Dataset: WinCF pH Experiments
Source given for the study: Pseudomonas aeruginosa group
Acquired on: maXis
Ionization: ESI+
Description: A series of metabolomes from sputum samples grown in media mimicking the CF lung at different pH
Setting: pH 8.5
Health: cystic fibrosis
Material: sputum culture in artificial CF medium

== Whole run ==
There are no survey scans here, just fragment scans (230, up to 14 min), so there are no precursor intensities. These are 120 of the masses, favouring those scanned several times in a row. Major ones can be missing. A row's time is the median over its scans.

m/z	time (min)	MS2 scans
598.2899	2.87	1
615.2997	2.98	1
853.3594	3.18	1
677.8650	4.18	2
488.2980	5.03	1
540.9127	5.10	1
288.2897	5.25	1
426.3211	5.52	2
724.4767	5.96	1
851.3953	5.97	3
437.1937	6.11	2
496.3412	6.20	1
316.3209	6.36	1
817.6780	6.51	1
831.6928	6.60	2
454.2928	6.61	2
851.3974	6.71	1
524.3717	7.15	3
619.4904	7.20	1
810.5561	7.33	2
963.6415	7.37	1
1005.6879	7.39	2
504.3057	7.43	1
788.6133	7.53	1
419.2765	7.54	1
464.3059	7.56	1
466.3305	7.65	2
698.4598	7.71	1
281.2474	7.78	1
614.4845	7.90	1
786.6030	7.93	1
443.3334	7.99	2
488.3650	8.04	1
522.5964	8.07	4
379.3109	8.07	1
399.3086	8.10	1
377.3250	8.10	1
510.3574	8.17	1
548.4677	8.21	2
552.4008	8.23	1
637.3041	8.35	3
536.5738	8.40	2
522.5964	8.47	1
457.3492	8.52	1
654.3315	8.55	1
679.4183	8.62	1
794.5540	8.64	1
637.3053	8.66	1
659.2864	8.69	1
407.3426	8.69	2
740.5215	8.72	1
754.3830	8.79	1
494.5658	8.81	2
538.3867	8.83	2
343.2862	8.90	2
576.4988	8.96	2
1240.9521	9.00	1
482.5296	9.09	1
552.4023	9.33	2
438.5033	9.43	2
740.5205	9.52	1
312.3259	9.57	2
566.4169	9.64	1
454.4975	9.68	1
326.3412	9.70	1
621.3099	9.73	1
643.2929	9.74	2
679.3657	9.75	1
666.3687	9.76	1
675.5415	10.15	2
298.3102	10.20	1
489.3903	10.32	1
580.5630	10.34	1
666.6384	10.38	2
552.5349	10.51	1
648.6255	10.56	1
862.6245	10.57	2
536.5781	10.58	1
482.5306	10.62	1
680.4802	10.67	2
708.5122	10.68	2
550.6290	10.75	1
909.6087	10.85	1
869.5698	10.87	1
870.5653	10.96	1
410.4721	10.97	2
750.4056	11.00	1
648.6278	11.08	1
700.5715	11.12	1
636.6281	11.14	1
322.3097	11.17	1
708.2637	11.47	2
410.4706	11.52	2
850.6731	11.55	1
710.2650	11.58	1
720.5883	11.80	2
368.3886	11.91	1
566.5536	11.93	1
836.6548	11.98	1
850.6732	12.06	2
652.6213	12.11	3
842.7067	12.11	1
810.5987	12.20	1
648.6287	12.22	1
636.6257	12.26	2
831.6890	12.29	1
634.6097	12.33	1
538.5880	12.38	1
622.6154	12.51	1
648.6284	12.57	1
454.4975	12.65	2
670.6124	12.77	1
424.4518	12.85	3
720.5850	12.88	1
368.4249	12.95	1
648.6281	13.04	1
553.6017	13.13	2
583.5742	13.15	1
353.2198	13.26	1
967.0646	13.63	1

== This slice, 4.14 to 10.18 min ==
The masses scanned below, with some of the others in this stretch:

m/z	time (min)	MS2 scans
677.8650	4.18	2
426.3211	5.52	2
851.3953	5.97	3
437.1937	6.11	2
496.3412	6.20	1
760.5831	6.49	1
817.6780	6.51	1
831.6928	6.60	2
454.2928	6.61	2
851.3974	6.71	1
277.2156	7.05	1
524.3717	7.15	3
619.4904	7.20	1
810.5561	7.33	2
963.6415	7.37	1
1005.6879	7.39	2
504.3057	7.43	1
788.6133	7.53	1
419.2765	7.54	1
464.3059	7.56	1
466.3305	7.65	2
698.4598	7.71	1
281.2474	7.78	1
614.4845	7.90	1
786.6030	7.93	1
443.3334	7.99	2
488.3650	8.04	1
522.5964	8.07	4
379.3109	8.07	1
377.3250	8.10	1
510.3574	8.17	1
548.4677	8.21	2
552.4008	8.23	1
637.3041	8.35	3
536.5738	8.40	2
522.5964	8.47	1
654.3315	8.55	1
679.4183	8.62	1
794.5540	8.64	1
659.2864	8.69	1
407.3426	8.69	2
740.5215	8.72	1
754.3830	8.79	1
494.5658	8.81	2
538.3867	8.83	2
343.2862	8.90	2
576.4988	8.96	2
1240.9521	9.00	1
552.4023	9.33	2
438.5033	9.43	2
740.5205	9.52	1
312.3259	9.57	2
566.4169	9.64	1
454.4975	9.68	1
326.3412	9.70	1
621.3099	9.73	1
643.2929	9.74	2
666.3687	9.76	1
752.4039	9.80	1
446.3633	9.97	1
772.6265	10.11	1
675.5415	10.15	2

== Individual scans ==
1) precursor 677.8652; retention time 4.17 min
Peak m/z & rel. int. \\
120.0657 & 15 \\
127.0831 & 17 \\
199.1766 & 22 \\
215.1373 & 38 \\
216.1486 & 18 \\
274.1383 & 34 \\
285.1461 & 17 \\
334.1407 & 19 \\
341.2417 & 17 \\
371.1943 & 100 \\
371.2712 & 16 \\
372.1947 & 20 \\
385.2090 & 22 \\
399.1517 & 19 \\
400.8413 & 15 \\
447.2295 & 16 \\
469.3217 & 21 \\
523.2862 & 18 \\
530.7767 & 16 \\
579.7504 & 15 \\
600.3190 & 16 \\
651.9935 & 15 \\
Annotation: Fragments with one fitting formula: 120.0657 C4H10NO3+. Formula: undetermined. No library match.

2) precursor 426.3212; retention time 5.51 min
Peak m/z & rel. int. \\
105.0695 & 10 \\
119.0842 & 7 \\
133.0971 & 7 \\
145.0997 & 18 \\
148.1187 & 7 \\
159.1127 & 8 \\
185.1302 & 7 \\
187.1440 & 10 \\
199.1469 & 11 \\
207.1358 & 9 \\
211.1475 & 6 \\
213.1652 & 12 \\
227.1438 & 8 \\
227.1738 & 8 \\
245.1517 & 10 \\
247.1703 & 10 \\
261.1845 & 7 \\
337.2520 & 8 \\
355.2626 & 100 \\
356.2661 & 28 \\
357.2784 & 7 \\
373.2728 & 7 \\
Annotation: [M+NH4]+ of C24H40O5; a weak lead is cholic acid, CC(CCC(=O)O)C1CCC2C3C(O)CC4CC(O)CCC4(C)C3CC(O)C12C or something close to it. (p = 0.65). Likely class: Steroids and steroid derivatives. A better scan would help confirm this.
Peaks: m/z 105.0695 C8H9+; m/z 199.1469 C15H19+; m/z 211.1475 C16H19+; m/z 227.1438 C16H19O+; m/z 337.2520 C24H33O+; m/z 355.2626 C24H35O2+; m/z 373.2728 C24H37O3+ loss of 2 H2O + NH3

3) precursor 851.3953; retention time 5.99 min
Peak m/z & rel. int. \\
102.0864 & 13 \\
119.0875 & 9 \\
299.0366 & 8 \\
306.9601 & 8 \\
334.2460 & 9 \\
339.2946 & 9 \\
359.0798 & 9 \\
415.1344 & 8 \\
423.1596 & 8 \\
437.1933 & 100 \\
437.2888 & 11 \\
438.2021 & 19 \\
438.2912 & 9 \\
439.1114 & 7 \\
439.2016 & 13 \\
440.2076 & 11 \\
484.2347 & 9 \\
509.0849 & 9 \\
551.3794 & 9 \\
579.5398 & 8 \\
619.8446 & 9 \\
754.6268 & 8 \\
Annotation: Ion formula probably C48H60NaO12+. A better scan would help confirm this. (p = 0.69).
Peaks: m/z 299.0366 C10H12NaO9+; m/z 439.2016 C31H28NaO+; m/z 440.2076 C31H29NaO+•; m/z 509.0849 C27H18NaO9+

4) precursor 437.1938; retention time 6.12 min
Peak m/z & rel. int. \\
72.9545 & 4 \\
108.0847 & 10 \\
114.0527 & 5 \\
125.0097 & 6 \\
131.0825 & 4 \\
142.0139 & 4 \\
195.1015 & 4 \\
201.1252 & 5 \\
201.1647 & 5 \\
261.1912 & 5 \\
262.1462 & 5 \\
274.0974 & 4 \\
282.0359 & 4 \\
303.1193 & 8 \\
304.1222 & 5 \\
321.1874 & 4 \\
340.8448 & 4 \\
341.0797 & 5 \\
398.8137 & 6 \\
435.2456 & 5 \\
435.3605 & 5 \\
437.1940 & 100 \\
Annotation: Ion formula probably C24H30NaO6+. A better scan would help confirm this.

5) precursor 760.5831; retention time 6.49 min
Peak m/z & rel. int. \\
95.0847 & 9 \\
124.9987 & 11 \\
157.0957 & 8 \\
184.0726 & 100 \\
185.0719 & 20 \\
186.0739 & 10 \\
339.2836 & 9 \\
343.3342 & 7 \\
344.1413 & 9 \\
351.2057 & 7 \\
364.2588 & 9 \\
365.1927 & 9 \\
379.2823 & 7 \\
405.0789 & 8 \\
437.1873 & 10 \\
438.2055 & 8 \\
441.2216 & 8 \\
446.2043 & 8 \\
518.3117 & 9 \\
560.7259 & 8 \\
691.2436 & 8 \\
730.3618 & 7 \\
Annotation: [M+H]+ of PC 34:1, C42H82NO8P (rule-based lipid annotation).
Peaks: m/z 95.0847 C7H11+; m/z 124.9987 C2H6O4P+; m/z 343.3342 C25H43+; m/z 351.2057 C20H32O3P+; m/z 364.2588 C18H39NO4P+; m/z 379.2823 C23H39O4+

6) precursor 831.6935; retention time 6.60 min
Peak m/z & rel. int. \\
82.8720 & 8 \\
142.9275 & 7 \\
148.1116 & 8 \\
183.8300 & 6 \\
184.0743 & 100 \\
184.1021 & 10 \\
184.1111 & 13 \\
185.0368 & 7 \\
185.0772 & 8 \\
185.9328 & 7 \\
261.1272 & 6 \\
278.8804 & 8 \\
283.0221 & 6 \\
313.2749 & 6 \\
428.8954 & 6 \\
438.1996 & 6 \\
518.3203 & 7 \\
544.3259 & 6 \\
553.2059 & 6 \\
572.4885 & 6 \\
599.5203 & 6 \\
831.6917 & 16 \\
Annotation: A weak lead: SM 42:0;O4, C47H97N2O8P, [M+H-H2O]+. (p = 0.58).
Peaks: m/z 148.1116 C10H14N+; m/z 184.1111 C13H14N+; m/z 185.0368 C8H10O3P+; m/z 261.1272 C19H17O+

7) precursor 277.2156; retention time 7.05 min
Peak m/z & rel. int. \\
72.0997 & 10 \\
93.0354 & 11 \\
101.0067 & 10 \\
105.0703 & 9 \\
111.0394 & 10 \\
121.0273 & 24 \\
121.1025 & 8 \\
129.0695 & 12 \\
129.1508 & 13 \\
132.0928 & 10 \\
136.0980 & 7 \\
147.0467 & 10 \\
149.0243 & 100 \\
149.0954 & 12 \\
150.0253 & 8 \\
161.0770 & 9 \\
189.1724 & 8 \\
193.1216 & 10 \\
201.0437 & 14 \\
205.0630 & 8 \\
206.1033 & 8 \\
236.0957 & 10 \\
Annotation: Ion formula probably C18H29O2+. Some main peaks are unassigned, so the spectrum may be mixed.

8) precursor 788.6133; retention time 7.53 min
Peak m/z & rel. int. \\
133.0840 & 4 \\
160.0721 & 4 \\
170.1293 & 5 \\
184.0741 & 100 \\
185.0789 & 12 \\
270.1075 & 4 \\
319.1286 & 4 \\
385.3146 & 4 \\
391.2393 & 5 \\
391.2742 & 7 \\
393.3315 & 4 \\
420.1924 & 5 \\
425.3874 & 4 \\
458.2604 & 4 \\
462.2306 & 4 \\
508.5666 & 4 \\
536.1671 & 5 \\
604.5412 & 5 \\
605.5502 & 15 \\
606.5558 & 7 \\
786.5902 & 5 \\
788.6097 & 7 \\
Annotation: [M+H]+ of PC 36:1, C44H86NO8P (rule-based lipid annotation).
Peaks: m/z 605.5502 C39H73O4+; m/z 788.6097 C44H87NO8P+ precursor

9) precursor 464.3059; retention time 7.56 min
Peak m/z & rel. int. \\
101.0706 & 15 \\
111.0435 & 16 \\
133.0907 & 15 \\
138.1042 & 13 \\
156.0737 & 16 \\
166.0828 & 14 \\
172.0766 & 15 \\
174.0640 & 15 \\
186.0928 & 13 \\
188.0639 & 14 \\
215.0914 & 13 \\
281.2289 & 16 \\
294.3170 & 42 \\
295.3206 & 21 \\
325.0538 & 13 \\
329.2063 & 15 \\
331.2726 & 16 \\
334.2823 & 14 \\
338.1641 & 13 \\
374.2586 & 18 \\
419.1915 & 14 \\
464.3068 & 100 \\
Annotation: Fragments with one fitting formula: 101.0706 C4H9N2O+. Formula: undetermined. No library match.

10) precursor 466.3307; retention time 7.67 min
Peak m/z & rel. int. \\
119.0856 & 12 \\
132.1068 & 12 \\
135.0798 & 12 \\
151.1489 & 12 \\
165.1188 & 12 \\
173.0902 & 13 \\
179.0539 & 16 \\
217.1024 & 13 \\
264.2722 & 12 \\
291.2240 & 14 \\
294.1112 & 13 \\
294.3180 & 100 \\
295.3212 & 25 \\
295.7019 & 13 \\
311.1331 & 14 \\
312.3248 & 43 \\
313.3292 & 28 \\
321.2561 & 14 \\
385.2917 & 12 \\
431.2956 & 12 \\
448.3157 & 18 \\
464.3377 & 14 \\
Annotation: Ion formula probably C23H49NO6P+.

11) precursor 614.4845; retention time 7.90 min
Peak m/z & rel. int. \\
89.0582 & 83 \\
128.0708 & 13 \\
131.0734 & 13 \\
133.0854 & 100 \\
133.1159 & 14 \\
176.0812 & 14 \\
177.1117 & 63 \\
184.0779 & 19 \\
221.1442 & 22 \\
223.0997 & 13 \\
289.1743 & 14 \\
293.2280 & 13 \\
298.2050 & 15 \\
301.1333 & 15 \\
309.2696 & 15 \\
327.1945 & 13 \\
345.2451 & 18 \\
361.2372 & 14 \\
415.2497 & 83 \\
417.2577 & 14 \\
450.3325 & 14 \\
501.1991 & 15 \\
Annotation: Ion formula probably C31H68NO10+. A better scan would help confirm this.

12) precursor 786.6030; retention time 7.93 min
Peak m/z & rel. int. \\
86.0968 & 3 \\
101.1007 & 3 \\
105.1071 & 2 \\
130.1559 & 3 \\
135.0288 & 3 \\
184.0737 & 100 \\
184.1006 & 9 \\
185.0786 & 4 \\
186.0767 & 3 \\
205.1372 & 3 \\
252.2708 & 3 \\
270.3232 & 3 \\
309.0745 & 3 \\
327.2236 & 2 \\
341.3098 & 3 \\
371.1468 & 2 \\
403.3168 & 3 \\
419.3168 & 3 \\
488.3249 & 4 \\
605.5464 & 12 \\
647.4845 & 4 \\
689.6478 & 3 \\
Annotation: Lipid: PC 36:2 (C44H84NO8P, [M+H]+).
Peaks: m/z 605.5464 C39H73O4+

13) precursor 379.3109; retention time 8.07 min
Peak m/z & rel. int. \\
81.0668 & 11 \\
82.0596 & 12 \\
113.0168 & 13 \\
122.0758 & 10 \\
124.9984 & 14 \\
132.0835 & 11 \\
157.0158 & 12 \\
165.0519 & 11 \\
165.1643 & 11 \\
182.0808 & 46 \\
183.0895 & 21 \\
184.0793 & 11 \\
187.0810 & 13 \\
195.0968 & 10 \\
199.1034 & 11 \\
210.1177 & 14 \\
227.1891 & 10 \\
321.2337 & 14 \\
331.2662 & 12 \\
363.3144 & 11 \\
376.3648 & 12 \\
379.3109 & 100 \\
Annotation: Fragments with one fitting formula: 165.1643 C12H21+. Formula: undetermined. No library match.

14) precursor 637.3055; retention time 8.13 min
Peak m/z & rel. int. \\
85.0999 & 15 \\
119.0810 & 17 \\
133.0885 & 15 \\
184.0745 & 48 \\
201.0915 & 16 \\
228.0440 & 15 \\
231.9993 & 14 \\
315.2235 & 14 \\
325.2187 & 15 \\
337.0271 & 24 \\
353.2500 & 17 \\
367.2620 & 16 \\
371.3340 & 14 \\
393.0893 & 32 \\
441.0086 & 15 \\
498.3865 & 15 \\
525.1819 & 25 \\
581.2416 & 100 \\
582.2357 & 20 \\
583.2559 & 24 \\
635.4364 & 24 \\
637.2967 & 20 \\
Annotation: Mass differences fit C4H8 to 581.2416. Fragments with one fitting formula: 119.0810 C4H11N2O2+. Formula: undetermined. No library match.

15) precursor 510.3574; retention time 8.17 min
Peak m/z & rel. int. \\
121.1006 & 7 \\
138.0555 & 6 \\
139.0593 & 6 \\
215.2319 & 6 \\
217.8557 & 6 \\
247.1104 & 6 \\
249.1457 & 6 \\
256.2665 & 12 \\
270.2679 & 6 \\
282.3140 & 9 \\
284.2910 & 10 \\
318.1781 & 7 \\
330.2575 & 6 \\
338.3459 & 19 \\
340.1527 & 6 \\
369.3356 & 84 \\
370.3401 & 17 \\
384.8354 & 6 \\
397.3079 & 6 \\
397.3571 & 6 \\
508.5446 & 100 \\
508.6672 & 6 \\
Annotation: LPE 20:0, C25H52NO7P, [M+H]+; lysophosphatidylethanolamine by its class-specific fragments.
Peaks: m/z 121.1006 C9H13+; m/z 138.0555 C7H8NO2+; m/z 282.3140 C19H40N+; m/z 340.1527 C13H27NO7P+; m/z 369.3356 C23H45O3+; m/z 397.3079 C20H46O5P+

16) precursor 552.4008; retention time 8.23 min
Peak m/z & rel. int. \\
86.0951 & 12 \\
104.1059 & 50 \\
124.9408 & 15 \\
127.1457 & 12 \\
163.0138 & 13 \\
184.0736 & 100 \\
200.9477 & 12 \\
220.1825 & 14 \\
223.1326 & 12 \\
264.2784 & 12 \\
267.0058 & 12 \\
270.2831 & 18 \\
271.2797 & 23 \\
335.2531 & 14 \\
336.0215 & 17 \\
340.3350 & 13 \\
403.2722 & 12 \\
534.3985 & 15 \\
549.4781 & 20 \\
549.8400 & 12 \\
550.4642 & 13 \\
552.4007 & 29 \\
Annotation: Fragments are those of a lysophosphatidylcholine. Mass fits LPC 20:0, C28H58NO7P, as [M+H]+.
Peaks: m/z 104.1059 C5H14NO+; m/z 223.1326 C13H19O3+; m/z 552.4007 C28H59NO7P+ precursor

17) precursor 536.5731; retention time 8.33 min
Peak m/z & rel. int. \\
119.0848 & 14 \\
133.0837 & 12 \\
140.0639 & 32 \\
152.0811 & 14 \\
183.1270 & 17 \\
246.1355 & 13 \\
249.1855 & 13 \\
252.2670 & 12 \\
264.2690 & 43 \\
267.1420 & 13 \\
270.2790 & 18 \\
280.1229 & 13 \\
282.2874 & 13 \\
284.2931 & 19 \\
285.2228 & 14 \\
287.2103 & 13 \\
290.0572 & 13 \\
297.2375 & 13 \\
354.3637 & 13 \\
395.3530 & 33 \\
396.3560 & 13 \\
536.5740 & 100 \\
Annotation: Fragments with one fitting formula: 152.0811 C7H10N3O+, 119.0848 C9H11+. Formula: undetermined. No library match.

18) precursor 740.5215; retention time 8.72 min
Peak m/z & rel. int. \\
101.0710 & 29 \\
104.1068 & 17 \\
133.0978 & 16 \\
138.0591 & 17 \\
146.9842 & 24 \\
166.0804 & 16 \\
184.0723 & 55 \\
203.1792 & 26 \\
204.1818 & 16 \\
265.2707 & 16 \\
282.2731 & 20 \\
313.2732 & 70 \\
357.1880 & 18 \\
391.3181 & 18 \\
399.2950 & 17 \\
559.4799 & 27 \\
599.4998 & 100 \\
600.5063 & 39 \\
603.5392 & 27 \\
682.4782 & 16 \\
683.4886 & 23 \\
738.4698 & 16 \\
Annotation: Composition C41H75NO8P+; not identified further. (p = 0.99). Likely class: Glycerophospholipids.
Peaks: m/z 104.1068 C5H14NO+; m/z 146.9842 C4H4O4P+; m/z 203.1792 C15H23+; m/z 313.2732 C19H37O3+; m/z 391.3181 C25H43O3+; m/z 599.4998 C39H67O4+; m/z 682.4782 C38H69NO7P+ loss of C3H6O; m/z 683.4886 C38H70NO7P+•

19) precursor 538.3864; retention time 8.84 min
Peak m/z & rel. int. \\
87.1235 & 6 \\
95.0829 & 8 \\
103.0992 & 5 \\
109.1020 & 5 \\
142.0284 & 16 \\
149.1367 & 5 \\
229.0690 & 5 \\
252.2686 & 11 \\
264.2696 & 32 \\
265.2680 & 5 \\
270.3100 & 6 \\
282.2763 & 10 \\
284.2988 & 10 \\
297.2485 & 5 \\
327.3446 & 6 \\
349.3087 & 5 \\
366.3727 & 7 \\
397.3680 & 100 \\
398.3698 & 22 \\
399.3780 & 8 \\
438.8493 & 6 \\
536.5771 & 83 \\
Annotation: lysophosphatidylethanolamine; LPE 22:0; C27H56NO7P; [M+H]+. Branching and the place of the chain on the backbone are not determined.
Peaks: m/z 109.1020 C8H13+; m/z 252.2686 C17H34N+; m/z 264.2696 C18H34N+; m/z 366.3727 C24H48NO+; m/z 397.3680 C25H49O3+

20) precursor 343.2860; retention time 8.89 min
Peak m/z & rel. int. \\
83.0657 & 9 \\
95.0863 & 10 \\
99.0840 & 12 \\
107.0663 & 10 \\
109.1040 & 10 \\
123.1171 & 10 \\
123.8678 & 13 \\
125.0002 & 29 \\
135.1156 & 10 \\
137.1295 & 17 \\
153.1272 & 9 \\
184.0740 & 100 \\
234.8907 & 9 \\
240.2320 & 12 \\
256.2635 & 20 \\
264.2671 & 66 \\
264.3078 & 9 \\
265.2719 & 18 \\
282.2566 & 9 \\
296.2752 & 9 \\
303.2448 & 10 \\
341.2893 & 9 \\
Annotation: Fragments with one fitting formula: 123.1171 C9H15+, 95.0863 C7H11+. Formula: undetermined. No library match.

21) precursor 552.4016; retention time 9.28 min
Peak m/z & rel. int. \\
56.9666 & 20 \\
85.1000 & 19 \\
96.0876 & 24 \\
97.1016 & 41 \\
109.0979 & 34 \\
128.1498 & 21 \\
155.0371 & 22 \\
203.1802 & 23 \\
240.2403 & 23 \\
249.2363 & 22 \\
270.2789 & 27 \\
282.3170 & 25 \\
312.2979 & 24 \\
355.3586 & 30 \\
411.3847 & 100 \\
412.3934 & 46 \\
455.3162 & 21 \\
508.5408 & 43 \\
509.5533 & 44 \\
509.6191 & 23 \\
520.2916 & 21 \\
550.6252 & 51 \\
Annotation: Level 3: LPE 23:0 | C28H58NO7P | [M+H]+.
Peaks: m/z 97.1016 C7H13+; m/z 203.1802 C15H23+; m/z 270.2789 C17H36NO+; m/z 282.3170 C19H40N+; m/z 355.3586 C23H47O2+; m/z 411.3847 C26H51O3+; m/z 455.3162 C25H46NO4P+•

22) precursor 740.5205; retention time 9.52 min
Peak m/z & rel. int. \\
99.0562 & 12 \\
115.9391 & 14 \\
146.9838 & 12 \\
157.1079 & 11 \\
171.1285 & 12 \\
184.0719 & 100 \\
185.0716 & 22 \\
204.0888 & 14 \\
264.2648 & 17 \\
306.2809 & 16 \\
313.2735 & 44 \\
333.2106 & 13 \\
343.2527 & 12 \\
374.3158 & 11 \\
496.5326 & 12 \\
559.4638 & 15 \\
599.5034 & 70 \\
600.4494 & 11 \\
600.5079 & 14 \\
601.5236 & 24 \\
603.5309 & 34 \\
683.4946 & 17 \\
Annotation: Composition C41H75NO8P+; not identified further. (p = 0.91). Likely class: Glycerophospholipids.
Peaks: m/z 146.9838 C4H4O4P+; m/z 306.2809 C20H36NO+; m/z 313.2735 C19H37O3+; m/z 333.2106 C23H27NO+•; m/z 599.5034 C39H67O4+; m/z 603.5309 C39H71O4+

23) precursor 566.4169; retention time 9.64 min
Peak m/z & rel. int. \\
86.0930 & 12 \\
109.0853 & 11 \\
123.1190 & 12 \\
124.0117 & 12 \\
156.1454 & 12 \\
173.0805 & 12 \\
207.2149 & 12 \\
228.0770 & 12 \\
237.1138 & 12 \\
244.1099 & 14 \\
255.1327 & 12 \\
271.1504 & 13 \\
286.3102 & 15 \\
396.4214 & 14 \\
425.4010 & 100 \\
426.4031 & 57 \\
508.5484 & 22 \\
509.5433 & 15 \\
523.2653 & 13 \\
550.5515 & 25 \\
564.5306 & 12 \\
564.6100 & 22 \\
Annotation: LPE 24:0, C29H60NO7P, [M+H]+; lysophosphatidylethanolamine by its class-specific fragments.
Peaks: m/z 173.0805 C8H13O4+; m/z 228.0770 C10H15NO3P+; m/z 244.1099 C11H19NO3P+; m/z 286.3102 C18H40NO+; m/z 396.4214 C26H54NO+; m/z 425.4010 C27H53O3+

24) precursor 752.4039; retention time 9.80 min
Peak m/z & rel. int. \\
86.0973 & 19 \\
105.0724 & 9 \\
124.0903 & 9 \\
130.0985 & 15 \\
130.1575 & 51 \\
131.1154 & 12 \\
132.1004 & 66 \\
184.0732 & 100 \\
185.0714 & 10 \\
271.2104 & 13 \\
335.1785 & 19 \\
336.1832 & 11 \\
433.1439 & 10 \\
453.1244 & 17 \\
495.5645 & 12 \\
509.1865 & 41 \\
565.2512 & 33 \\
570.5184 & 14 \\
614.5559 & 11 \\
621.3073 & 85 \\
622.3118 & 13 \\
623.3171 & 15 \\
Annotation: Fragments with one fitting formula: 86.0973 C5H12N+. Formula: undetermined. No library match.

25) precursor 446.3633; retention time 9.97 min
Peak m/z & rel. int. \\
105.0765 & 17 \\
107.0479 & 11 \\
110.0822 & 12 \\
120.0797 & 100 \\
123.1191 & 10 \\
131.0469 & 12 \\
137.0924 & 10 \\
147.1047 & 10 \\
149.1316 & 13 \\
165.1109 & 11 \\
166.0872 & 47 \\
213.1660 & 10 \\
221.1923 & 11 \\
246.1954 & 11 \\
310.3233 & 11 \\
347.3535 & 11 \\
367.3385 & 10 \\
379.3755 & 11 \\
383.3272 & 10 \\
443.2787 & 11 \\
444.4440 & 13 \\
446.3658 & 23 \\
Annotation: Ion C28H48NO3+, likely [M+H]+ of C28H47NO3; structure open.

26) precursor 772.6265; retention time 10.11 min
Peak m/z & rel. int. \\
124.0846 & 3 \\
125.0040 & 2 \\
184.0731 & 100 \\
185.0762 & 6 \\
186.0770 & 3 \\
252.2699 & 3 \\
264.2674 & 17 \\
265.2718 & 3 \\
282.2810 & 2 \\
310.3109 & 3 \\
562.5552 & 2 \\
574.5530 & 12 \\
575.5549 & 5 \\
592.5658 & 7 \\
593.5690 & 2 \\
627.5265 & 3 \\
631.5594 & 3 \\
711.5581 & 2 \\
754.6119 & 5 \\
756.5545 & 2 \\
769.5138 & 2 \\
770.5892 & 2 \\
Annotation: Formula: undetermined. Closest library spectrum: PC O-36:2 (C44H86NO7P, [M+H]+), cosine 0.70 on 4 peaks; too weak to name it.

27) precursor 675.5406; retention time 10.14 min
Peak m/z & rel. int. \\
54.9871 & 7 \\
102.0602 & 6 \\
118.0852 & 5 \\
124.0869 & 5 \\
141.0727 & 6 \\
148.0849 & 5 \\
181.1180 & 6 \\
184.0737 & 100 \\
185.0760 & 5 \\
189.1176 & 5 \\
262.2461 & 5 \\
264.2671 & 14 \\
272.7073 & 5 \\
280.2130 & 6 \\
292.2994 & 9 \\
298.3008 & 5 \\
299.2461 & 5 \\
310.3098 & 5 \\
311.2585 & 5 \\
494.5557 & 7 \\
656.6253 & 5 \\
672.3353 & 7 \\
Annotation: sphingomyelin; SM 32:1;O2; C37H75N2O6P; [M+H]+. Sum composition; the individual chains are not resolved.
Peaks: m/z 118.0852 C5H12NO2+; m/z 264.2671 C18H34N+; m/z 292.2994 C20H38N+; m/z 299.2461 C20H31N2+; m/z 310.3098 C20H40NO+; m/z 311.2585 C19H35O3+

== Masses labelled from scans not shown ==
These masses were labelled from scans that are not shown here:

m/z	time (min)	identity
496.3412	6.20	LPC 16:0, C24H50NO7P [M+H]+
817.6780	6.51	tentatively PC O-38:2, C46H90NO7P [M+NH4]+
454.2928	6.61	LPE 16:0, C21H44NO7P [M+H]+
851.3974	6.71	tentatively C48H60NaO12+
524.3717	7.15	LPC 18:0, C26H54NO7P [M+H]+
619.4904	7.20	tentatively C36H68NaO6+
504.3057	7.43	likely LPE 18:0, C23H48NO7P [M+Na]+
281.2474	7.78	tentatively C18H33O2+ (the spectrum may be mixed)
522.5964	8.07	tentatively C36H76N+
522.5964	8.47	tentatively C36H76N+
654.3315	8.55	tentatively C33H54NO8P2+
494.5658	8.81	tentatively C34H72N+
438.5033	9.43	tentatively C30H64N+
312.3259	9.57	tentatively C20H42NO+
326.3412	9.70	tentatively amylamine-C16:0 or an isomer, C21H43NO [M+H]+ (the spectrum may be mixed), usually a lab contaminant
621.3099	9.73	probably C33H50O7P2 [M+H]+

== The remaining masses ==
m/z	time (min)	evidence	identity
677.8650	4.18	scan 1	unlabelled
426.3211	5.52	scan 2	tentatively cholic acid or an isomer, C24H40O5 [M+NH4]+
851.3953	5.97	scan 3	tentatively C48H60NaO12+
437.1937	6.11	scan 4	tentatively C24H30NaO6+
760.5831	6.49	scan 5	PC 34:1, C42H82NO8P [M+H]+
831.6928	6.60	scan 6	tentatively SM 42:0;O4, C47H97N2O8P [M+H-H2O]+
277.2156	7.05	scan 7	tentatively C18H29O2+ (the spectrum may be mixed)
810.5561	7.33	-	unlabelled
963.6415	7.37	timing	probably [2M+H]+ of the molecule that gives 504.3057 (likely LPE 18:0)
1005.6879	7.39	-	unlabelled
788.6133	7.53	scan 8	PC 36:1, C44H86NO8P [M+H]+
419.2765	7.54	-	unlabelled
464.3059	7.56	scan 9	unlabelled
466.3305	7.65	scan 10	tentatively C23H49NO6P+
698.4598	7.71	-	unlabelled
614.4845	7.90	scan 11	tentatively C31H68NO10+
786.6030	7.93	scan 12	PC 36:2, C44H84NO8P [M+H]+
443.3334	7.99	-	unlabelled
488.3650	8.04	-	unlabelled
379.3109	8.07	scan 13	unlabelled
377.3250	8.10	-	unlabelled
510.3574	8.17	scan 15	LPE 20:0, C25H52NO7P [M+H]+
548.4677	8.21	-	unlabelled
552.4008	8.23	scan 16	LPC 20:0, C28H58NO7P [M+H]+
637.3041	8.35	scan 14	unlabelled
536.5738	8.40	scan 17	unlabelled
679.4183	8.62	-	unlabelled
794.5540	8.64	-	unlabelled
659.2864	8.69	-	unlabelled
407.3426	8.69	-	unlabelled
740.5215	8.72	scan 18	C41H75NO8P+
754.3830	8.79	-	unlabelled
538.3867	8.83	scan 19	LPE 22:0, C27H56NO7P [M+H]+
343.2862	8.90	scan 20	unlabelled
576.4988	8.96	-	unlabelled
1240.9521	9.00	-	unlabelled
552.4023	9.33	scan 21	LPE 23:0, C28H58NO7P [M+H]+
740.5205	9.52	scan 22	C41H75NO8P+
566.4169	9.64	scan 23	LPE 24:0, C29H60NO7P [M+H]+
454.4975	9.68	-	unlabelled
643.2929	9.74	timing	probably [M+Na]+ of the molecule that gives 621.3099 (C33H50O7P2)
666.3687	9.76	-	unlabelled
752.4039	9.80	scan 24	unlabelled
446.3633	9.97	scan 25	probably C28H47NO3 [M+H]+
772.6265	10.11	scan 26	unlabelled
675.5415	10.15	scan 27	SM 32:1;O2, C37H75N2O6P [M+H]+

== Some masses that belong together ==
- At 7.43 min, 2 masses probably come from one molecule, likely LPE 18:0 (C23H48NO7P): 504.3057 [M+Na]+ and 963.6415 [2M+H]+.
- At 9.73 min, 2 masses probably come from one molecule, C33H50O7P2: 621.3099 [M+H]+ and 643.2929 [M+Na]+.